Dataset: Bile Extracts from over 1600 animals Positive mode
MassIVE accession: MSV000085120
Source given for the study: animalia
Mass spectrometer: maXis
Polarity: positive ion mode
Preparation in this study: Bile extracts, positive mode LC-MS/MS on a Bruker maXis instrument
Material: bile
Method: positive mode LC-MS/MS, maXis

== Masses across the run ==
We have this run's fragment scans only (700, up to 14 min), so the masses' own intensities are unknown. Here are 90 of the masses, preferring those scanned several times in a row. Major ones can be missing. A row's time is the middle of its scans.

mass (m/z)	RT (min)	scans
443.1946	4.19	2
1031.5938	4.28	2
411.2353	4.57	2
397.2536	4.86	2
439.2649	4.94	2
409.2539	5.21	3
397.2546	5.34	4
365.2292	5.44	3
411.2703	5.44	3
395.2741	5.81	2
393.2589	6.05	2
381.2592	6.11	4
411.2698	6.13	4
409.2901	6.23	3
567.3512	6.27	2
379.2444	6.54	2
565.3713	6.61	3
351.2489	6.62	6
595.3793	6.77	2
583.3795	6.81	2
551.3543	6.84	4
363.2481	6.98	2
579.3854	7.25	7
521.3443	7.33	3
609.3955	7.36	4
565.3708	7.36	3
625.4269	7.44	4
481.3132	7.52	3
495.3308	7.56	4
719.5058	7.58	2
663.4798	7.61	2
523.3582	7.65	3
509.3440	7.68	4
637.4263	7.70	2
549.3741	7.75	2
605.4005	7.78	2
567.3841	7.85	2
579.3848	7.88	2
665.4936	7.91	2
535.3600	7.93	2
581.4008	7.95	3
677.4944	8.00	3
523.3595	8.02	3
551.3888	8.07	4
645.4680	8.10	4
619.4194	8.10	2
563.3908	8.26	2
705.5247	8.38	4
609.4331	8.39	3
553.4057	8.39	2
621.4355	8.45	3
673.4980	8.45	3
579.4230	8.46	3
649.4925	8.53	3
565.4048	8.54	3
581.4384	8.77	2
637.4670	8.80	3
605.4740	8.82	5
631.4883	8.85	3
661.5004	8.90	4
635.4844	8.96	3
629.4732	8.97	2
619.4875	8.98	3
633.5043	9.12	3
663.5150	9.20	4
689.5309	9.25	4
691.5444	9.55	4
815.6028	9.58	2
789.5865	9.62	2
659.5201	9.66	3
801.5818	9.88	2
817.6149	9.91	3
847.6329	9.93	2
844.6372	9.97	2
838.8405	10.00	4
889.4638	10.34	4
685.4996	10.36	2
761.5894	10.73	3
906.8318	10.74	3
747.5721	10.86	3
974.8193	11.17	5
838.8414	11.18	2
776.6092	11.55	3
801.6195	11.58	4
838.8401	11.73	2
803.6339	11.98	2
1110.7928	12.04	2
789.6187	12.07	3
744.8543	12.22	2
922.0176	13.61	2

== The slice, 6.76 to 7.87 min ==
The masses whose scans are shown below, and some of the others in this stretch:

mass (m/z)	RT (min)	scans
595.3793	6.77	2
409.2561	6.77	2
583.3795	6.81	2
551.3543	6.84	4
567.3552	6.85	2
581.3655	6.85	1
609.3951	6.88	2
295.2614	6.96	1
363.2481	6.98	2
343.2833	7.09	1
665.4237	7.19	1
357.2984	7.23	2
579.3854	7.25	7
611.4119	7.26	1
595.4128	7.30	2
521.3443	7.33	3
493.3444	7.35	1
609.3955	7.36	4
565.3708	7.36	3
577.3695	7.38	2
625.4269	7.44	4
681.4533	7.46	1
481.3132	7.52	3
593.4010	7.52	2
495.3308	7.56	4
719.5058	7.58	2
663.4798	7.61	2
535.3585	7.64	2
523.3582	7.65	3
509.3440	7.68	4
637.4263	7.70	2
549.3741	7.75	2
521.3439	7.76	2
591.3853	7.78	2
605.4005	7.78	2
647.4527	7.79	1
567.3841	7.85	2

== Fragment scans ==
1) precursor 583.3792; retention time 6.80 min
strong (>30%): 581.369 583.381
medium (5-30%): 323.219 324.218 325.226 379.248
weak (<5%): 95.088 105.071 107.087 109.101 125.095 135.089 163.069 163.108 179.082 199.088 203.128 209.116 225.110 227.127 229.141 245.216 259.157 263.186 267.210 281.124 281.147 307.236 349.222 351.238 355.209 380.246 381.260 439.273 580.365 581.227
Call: Best ion formula, uncertain: C28H57NO9P+. The selected precursor is its M+1 isotope peak.

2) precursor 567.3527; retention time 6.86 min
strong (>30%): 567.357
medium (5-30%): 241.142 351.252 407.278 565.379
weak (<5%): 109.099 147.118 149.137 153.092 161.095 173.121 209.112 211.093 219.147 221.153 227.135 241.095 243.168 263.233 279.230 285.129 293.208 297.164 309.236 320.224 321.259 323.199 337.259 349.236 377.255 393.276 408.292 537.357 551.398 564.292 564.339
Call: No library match. No formula scored well. Small ions: 153.092 C9H13O2+.

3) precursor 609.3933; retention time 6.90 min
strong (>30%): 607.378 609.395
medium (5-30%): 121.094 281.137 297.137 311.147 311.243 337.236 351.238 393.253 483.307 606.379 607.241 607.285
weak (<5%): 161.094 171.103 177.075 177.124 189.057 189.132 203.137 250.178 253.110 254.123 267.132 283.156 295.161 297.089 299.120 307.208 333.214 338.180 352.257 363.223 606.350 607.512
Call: Best ion formula, uncertain: C34H57O9+. This scan alone may not settle the call.

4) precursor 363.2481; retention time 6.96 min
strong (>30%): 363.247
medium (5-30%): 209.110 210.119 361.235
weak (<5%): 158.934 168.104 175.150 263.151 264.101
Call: Best ion formula, uncertain: C20H36NaO4+. This scan alone may not settle the call.

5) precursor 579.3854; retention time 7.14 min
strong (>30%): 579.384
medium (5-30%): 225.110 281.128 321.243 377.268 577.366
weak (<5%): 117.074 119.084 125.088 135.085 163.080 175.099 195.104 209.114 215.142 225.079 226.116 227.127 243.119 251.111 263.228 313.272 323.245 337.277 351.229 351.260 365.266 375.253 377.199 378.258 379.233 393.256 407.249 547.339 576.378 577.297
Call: Best ion formula, uncertain: C33H55O8+. This ion alone may not settle the call.

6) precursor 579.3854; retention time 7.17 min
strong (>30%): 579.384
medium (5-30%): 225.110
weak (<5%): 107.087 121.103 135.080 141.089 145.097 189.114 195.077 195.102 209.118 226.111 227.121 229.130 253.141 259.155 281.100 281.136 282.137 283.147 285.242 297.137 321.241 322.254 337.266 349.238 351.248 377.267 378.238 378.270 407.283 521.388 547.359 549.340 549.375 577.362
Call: Best ion formula, uncertain: C33H55O8+. This ion alone may not settle the call. Estimated probability 0.65.
Peak assignments: 107.087 C8H11+ | 135.080 C9H11O+ | 195.102 C11H15O3+ | 209.118 C12H17O3+ | 225.110 C12H17O4+ | 259.155 C13H23O5+ | 281.100 C14H17O6+ | 281.136 C15H21O5+ | 283.147 C22H19+ | 285.242 C17H33O3+ | 321.241 C20H33O3+ | 349.238 C21H33O4+ | 377.267 C23H37O4+ | 547.359 C32H51O7+ loss of CH4O | 549.340 C31H49O8+ loss of C2H6 | 549.375 C32H53O7+ loss of CH2O | 579.384 C33H55O8+ (precursor)

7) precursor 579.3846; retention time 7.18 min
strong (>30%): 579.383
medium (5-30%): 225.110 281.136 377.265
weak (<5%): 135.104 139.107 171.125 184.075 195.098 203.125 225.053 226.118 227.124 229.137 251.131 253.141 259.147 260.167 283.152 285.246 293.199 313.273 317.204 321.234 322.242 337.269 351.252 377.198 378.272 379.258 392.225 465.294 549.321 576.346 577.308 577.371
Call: Best ion formula, uncertain: C33H55O8+. This ion alone may not settle the call. Estimated probability 0.58.
Peak assignments: 225.053 C14H9O3+ | 225.110 C12H17O4+ | 253.141 C14H21O4+ | 259.147 C20H19+ | 281.136 C15H21O5+ | 283.152 C15H23O5+ | 313.273 C19H37O3+ | 351.252 C21H35O4+ | 377.198 C21H29O6+ | 377.265 C23H37O4+ | 579.383 C33H55O8+ (precursor)

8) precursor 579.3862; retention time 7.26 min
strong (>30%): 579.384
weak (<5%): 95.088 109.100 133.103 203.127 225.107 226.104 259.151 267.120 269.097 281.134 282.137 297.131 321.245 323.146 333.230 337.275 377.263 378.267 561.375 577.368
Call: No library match. No formula scored well. Mass differences fit H2O to 561.375.

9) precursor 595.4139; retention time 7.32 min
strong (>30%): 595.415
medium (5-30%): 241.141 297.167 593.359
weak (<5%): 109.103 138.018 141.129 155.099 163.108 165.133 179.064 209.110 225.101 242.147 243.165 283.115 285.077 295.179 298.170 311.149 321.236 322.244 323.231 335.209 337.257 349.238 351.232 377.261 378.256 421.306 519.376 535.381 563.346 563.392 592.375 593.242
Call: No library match. No formula scored well. Mass differences fit CH4O to 563.392. Small ions: 141.129 C9H17O+.

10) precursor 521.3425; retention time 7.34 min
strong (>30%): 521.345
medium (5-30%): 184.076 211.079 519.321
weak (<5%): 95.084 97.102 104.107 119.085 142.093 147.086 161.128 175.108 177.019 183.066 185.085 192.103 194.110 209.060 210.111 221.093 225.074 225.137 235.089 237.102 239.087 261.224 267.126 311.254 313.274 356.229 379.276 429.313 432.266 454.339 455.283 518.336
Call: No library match. No formula scored well. Small ions: 104.107 C5H14NO+, 97.102 C7H13+.

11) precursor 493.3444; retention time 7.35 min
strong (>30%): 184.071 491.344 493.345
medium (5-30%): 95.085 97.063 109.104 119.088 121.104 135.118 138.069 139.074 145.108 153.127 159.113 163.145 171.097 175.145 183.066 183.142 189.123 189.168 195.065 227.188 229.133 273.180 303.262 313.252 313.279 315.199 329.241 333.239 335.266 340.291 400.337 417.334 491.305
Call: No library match. No formula scored well. Mass differences fit C6H12O6 to 313.279. Small ions: 135.118 C10H15+.

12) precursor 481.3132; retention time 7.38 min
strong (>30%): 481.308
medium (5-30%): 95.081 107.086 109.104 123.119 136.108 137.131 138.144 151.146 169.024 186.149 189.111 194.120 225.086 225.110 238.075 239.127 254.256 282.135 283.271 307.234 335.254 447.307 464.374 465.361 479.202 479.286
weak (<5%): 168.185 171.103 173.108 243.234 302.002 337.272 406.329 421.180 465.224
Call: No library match. No formula scored well. Mass differences fit C6H10O4 to 335.254. Small ions: 107.086 C8H11+.

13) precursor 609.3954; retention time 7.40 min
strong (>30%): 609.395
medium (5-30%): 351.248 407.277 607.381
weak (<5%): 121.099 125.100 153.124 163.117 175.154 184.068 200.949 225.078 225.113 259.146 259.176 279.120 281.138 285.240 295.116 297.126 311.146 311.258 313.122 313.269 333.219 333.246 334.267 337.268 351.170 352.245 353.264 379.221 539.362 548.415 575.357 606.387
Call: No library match. No formula scored well.

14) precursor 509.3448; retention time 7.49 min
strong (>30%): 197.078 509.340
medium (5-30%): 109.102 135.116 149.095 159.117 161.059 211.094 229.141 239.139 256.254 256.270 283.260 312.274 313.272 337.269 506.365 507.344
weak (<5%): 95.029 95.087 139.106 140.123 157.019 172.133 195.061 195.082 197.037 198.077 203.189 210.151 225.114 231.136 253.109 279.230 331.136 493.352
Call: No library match. No formula scored well. Small ions: 159.117 C12H15+, 109.102 C8H13+.

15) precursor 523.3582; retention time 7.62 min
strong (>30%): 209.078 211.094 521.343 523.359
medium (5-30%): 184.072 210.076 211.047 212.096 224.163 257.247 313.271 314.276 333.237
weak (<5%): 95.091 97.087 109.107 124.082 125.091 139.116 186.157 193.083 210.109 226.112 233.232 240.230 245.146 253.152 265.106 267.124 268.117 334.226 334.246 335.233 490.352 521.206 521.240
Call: Best ion formula, uncertain: C28H52NaO7+.
Peak assignments: 193.083 C9H14NaO3+ | 209.078 C9H14NaO4+ | 257.247 C16H33O2+ | 267.124 C14H19O5+ | 313.271 C19H37O3+ | 333.237 C19H34NaO3+ | 523.359 C28H52NaO7+ (precursor)

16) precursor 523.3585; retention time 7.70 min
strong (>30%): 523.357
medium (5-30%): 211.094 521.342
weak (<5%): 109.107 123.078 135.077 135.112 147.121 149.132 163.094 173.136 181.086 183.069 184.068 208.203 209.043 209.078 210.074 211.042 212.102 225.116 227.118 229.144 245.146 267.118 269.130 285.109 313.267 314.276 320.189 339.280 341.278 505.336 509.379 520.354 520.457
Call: The ion is C28H52NaO7+. This scan alone may not settle the call.

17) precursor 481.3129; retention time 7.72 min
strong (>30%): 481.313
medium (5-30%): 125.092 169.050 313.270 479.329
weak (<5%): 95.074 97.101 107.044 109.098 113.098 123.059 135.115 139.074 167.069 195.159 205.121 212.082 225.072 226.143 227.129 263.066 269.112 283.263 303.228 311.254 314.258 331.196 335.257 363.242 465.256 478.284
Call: Best ion formula, uncertain: C25H46NaO7+. The call may need more than this one scan. Estimated probability 0.53.
Peak assignments: 97.101 C7H13+ | 125.092 C6H14NaO+ | 169.050 C8H9O4+ | 227.129 C12H19O4+ | 283.263 C18H35O2+ | 303.228 C18H32NaO2+ | 311.254 C17H36NaO3+ | 313.270 C19H37O3+ | 481.313 C25H46NaO7+ (precursor)

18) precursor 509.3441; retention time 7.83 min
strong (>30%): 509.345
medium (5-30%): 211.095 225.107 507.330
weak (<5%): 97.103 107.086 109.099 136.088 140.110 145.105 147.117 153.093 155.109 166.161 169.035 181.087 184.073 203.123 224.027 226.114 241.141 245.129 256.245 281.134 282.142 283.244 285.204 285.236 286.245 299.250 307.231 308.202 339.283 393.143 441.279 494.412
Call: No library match. No formula scored well. Small ions: 147.117 C11H15+, 107.086 C8H11+.

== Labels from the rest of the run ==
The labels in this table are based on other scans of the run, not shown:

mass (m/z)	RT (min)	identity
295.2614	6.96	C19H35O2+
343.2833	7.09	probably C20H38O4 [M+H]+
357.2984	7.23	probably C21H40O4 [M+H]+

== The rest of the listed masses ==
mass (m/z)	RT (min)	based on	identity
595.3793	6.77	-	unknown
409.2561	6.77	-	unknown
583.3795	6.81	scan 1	perhaps an isotope peak of C28H57NO9P+
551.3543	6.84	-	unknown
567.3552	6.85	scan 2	unknown
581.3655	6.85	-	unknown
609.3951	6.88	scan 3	tentatively C34H57O9+
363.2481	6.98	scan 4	tentatively C20H36NaO4+
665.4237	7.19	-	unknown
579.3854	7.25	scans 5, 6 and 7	tentatively C33H55O8+
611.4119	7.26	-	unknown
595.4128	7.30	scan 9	unknown
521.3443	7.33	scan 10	unknown
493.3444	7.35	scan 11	unknown
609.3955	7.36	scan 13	unknown
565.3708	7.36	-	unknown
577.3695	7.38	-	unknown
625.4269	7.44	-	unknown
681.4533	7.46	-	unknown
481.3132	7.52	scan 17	tentatively C25H46NaO7+
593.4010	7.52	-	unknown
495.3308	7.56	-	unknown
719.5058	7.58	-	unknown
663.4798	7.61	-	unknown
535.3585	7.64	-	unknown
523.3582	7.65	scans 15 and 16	tentatively C28H52NaO7+
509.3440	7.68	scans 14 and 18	unknown
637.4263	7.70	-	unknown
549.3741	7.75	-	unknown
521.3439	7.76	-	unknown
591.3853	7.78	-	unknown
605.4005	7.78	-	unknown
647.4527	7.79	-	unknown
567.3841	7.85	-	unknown